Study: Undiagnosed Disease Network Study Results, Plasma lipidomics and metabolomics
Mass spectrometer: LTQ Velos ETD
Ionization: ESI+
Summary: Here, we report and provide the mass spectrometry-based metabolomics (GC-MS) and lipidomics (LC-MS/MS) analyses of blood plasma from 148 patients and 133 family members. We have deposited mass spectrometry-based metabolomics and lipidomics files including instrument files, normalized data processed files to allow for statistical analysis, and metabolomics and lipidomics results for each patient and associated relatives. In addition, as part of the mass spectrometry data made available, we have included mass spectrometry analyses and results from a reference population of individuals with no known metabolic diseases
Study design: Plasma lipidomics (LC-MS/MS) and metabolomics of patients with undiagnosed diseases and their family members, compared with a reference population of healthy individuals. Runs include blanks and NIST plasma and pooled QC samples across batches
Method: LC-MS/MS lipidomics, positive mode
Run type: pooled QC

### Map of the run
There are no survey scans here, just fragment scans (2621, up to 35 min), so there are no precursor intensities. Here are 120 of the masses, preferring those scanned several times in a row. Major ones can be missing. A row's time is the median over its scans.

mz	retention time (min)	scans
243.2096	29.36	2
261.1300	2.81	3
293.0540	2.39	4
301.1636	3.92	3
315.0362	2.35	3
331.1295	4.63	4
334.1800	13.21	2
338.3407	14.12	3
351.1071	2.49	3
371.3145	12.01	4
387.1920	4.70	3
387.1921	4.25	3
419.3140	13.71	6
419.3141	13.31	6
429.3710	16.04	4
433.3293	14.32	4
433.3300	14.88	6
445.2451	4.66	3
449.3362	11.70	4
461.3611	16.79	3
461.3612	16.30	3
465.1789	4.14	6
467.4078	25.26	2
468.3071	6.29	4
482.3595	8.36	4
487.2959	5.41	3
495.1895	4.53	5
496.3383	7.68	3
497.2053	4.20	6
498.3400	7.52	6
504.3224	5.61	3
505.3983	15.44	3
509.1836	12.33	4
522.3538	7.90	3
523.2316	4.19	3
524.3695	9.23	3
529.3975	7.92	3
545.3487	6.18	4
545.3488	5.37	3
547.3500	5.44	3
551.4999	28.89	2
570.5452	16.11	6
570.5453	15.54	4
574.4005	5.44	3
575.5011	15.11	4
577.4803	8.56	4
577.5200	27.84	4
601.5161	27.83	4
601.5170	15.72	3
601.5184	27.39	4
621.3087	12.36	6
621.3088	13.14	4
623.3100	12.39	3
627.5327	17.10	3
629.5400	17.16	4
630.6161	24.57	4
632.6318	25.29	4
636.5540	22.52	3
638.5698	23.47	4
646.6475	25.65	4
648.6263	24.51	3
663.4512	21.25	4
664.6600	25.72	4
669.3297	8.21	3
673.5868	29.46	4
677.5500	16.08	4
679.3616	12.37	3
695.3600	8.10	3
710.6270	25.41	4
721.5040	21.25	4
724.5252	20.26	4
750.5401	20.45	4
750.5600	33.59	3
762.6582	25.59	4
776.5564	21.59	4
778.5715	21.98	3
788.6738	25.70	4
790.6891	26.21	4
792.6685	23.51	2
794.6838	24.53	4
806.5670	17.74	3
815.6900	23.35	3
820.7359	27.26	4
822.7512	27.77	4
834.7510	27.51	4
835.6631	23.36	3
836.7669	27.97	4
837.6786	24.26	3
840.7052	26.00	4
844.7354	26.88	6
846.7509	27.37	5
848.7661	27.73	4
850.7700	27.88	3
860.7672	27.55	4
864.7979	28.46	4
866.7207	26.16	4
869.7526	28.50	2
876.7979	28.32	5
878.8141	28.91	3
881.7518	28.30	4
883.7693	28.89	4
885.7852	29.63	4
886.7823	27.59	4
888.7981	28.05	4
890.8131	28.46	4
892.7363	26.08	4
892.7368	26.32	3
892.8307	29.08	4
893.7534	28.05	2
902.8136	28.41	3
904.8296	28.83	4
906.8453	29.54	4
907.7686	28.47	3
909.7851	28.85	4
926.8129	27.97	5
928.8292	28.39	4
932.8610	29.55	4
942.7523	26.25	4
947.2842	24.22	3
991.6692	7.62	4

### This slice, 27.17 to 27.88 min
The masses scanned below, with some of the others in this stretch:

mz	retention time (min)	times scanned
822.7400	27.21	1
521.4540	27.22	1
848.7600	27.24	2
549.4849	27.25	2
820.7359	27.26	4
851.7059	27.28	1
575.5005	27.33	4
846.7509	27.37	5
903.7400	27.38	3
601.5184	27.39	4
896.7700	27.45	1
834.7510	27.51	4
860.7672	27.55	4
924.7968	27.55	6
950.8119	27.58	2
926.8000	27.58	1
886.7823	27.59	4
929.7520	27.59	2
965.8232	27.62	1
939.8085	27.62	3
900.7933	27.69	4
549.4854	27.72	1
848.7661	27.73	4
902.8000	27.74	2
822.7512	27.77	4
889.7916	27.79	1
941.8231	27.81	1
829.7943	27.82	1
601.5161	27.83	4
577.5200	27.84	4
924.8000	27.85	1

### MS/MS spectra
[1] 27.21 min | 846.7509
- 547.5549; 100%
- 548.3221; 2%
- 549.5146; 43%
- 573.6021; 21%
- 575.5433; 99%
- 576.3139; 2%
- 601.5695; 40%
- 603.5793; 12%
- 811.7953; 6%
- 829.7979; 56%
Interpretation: Ion formula C53H100NO6+; adduct and structure open. This scan alone may not settle the call.

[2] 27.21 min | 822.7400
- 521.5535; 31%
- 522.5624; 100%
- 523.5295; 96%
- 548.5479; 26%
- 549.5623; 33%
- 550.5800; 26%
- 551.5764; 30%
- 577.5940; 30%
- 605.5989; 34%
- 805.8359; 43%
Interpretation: Best ion formula, uncertain: C51H98NO6+. What was isolated is the M+2 isotope of that ion.

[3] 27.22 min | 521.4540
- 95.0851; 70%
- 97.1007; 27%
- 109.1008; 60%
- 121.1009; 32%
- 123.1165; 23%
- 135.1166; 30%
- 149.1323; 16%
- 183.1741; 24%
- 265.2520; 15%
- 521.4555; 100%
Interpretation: Fragment formulas: 135.1166 C10H15+, 121.1009 C9H13+, 109.1008 C8H13+, 95.0851 C7H11+. Ion formula C33H61O4+; adduct and structure open. (p = 1.00) Class: Glycerolipids.

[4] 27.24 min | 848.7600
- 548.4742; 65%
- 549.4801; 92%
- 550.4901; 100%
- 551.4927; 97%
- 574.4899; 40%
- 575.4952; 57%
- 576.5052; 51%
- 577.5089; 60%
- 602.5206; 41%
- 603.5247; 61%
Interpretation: Ion formula C53H100NO6+; adduct and structure open. What was isolated is the M+2 isotope of that ion.

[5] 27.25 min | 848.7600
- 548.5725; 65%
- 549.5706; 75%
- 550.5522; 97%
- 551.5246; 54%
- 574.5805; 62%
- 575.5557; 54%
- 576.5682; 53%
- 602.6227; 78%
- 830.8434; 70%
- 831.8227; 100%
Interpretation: Best ion formula, uncertain: C53H100NO6+. What was isolated is the M+2 isotope of that ion.

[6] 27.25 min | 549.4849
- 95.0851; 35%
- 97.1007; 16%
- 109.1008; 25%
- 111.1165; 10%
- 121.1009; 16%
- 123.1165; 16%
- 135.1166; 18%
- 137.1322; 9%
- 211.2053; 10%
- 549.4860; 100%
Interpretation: Assigned ions: 135.1166 C10H15+, 123.1165 C9H15+, 121.1009 C9H13+, 109.1008 C8H13+, 97.1007 C7H13+, 95.0851 C7H11+. Ion formula C35H65O4+; adduct and structure open. (p = 0.99) Class: Glycerolipids.

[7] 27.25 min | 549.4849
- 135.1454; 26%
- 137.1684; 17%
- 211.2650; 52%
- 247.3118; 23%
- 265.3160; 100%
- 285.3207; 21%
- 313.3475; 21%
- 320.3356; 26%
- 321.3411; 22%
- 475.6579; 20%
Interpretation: Ion formula C35H65O4+; adduct and structure open. This scan alone may not settle the call.

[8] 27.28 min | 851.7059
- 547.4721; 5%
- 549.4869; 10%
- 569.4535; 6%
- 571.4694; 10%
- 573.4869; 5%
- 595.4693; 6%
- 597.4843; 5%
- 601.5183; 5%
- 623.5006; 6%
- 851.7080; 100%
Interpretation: Peaks explained: 623.5006 C39H68NaO4+, 595.4693 C37H64NaO4+, 549.4869 C35H65O4+. Likely formula C53H96O6 ([M+Na]+, ion C53H96NaO6+). (p = 0.93) Class: Glycerolipids.

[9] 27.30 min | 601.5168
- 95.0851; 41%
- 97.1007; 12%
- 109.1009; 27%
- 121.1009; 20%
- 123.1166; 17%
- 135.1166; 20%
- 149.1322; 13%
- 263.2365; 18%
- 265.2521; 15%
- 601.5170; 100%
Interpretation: Assigned ions: 109.1009 C8H13+, 95.0851 C7H11+. Best ion formula, uncertain: C39H69O4+. (p = 0.85)

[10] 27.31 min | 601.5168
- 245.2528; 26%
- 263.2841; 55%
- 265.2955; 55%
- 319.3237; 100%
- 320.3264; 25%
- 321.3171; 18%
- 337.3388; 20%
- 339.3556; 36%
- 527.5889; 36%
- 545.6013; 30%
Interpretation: Best ion formula, uncertain: C39H69O4+. This scan alone may not settle the call.

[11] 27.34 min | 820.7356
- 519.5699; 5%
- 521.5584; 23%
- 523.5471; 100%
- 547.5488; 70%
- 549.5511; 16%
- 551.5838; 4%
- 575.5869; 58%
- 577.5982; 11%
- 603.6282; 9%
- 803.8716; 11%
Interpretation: Best ion formula, uncertain: C51H98NO6+. This scan alone may not settle the call.

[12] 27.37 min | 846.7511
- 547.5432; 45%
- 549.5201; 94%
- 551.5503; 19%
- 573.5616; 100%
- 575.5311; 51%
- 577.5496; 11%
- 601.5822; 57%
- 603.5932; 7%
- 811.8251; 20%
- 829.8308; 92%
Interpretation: Best ion formula, uncertain: C53H100NO6+.

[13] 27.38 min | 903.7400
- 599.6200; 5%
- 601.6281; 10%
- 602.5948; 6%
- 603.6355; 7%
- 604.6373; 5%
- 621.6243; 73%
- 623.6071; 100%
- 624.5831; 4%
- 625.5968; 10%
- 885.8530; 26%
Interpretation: Ion formula C57H100NaO6+; adduct and structure open. This scan alone may not settle the call.

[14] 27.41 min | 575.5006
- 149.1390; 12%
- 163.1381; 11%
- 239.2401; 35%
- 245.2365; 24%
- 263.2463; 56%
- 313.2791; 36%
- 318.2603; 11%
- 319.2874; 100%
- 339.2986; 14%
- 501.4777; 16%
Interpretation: Ion formula C37H67O4+; adduct and structure open. This scan alone may not settle the call.

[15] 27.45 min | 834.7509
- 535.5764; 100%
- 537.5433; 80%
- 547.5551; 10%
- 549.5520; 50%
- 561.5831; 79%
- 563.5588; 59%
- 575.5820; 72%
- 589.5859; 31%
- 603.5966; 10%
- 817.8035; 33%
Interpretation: Best ion formula, uncertain: C52H100NO6+.

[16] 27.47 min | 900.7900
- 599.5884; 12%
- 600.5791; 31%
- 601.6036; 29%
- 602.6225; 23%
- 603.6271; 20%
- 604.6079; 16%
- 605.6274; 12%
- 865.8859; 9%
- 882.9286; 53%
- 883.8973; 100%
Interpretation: Best ion formula, uncertain: C57H104NO6+. What was isolated is the M+2 isotope of that ion.

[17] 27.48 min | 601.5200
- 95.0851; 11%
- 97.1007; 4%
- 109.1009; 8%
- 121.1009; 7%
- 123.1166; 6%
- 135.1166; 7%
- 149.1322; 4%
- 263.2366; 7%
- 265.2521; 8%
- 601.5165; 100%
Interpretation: Fragment formulas: 265.2521 C18H33O+, 109.1009 C8H13+, 95.0851 C7H11+. Likely formula C39H70O5 ([M+H-H2O]+, ion C39H69O4+). (p = 0.84)

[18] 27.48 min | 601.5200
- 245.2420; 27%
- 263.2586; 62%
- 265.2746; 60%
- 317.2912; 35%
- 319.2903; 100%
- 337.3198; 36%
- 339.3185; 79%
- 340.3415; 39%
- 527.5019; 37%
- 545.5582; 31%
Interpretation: Best ion formula, uncertain: C39H69O4+. This scan alone may not settle the call.

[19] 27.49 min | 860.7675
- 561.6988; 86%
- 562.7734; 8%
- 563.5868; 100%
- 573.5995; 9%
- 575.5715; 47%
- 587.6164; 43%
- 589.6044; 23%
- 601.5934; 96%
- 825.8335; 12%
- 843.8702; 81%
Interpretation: Best ion formula, uncertain: C54H102NO6+.

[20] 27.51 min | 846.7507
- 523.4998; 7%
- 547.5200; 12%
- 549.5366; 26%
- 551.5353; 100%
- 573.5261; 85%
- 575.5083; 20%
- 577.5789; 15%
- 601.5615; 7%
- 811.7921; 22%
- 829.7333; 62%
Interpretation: Ion formula C53H100NO6+; adduct and structure open. This scan alone may not settle the call.

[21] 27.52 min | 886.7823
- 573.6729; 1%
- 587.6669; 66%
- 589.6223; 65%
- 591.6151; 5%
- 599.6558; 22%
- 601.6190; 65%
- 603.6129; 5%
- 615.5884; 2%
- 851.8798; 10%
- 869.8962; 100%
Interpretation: Best ion formula, uncertain: C56H104NO6+. This scan alone may not settle the call.

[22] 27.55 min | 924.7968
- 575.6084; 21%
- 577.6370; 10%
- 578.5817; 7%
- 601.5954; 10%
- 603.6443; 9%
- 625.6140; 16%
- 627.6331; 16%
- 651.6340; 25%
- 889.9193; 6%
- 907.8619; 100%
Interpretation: Best ion formula, uncertain: C59H106NO6+. Much of the strong signal is not assigned to this ion.

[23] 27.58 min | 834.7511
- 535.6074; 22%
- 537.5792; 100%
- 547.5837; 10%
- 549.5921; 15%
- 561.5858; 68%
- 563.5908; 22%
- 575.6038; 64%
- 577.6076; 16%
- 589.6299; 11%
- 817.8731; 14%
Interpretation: Ion formula C52H100NO6+; adduct and structure open. This scan alone may not settle the call.

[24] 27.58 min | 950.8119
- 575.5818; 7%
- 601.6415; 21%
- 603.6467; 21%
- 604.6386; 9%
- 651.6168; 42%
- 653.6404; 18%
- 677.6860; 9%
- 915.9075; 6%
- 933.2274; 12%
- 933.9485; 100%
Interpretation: Ion formula C61H108NO6+; adduct and structure open. This scan alone may not settle the call. Much of the strong signal is not assigned to this ion.

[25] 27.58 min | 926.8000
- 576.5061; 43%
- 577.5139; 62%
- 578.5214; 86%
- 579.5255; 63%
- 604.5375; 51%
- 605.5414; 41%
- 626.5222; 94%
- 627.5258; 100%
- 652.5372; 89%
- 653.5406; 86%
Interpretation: Not annotated.

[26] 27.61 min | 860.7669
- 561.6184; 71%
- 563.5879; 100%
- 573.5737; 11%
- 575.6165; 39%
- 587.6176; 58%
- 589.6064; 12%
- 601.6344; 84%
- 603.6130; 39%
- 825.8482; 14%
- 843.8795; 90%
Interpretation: Best ion formula, uncertain: C54H102NO6+.

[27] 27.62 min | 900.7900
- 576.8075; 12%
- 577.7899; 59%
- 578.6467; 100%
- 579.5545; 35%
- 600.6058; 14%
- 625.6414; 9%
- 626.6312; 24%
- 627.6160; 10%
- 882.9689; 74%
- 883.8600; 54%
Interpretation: Best ion formula, uncertain: C57H104NO6+. What was isolated is the M+2 isotope of that ion.

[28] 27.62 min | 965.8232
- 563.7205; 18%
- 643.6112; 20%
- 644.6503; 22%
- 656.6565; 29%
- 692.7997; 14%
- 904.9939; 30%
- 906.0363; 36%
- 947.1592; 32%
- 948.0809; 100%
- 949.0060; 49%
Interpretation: Best ion formula, uncertain: C61H109N2O6+. This ion alone may not settle the call.

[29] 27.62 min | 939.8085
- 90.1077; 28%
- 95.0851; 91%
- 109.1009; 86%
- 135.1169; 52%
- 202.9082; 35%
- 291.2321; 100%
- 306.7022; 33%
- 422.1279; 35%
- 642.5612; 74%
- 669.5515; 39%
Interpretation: Best ion formula, uncertain: C59H107N2O6+. This ion alone may not settle the call. (p = 0.76)

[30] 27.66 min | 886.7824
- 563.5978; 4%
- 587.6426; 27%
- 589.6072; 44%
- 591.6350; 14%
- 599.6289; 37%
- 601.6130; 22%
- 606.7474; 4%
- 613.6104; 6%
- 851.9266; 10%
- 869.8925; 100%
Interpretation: Best ion formula, uncertain: C56H104NO6+. This scan alone may not settle the call.

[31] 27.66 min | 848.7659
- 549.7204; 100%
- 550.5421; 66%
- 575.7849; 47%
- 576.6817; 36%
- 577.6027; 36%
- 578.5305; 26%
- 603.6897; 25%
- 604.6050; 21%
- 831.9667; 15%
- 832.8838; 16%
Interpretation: Ion formula C53H102NO6+; adduct and structure open. This scan alone may not settle the call.

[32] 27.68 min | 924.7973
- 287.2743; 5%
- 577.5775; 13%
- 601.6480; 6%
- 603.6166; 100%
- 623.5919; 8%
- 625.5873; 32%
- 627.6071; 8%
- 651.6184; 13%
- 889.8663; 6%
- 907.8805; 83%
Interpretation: Assigned product ions: 627.6071 C43H79O2+, 625.5873 C43H77O2+. Best ion formula, uncertain: C59H106NO6+.

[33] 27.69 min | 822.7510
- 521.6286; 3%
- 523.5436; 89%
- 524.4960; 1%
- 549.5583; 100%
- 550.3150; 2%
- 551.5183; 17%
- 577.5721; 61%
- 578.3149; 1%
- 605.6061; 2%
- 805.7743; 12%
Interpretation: Likely formula C51H96O6 ([M+NH4]+, ion C51H100NO6+). (p = 0.84) Class: Glycerolipids. This scan alone may not settle the call.

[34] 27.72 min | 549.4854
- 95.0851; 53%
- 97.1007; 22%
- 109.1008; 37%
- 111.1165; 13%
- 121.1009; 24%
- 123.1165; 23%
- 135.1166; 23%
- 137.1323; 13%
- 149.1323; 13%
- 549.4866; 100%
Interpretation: Assigned product ions: 135.1166 C10H15+, 123.1165 C9H15+, 121.1009 C9H13+, 109.1008 C8H13+, 97.1007 C7H13+, 95.0851 C7H11+. Ion formula C35H65O4+; adduct and structure open. (p = 0.99) Class: Glycerolipids.

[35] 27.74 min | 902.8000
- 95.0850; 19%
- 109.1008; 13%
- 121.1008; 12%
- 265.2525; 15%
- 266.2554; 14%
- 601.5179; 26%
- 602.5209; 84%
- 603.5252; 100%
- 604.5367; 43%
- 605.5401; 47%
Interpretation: Small ions: 121.1008 C9H13+, 109.1008 C8H13+, 95.0850 C7H11+.

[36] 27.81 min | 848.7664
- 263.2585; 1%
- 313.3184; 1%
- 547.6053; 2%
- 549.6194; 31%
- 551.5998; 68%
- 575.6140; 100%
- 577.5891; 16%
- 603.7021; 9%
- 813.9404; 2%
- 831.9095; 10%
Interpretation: Ion formula C53H102NO6+; adduct and structure open. This scan alone may not settle the call. (p = 0.98)

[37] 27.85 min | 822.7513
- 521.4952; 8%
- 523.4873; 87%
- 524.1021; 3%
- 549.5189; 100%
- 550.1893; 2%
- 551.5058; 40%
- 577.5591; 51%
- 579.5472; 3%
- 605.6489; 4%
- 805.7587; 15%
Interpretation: Best ion formula, uncertain: C51H100NO6+. This scan alone may not settle the call.

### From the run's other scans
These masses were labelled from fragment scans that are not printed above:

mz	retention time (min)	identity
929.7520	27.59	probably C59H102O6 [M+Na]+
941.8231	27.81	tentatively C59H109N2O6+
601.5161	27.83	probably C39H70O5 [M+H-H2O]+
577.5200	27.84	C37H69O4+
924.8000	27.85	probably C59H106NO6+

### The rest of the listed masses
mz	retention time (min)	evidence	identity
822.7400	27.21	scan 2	perhaps an isotope peak of C51H98NO6+
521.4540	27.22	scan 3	C33H61O4+
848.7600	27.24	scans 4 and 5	perhaps an isotope peak of C53H100NO6+
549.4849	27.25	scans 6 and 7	C35H65O4+
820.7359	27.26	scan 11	tentatively C51H98NO6+
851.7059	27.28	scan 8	probably C53H96O6 [M+Na]+
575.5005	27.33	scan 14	probably C37H67O4+
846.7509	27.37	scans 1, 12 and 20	probably C53H100NO6+
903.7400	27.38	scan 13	probably C57H100NaO6+
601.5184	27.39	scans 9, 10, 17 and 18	probably C39H70O5 [M+H-H2O]+
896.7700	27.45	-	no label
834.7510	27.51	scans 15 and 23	tentatively C52H100NO6+
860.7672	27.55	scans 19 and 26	tentatively C54H102NO6+
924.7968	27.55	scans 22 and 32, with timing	probably [M+NH4]+ of the molecule that gives 929.7520 (C59H102O6)
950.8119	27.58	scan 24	probably C61H108NO6+ (the spectrum may be mixed)
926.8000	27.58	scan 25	no label
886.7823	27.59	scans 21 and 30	tentatively C56H104NO6+
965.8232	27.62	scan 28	tentatively C61H109N2O6+
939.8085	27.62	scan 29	tentatively C59H107N2O6+
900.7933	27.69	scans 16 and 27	perhaps an isotope peak of C57H104NO6+
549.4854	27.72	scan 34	C35H65O4+
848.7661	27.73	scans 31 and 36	probably C53H102NO6+
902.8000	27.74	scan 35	no label
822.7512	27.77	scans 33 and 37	probably C51H96O6 [M+NH4]+
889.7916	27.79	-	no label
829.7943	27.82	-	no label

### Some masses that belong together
- At 27.59 min, 2 masses probably come from one molecule, C59H102O6: 929.7520 [M+Na]+ and 924.7968 [M+NH4]+.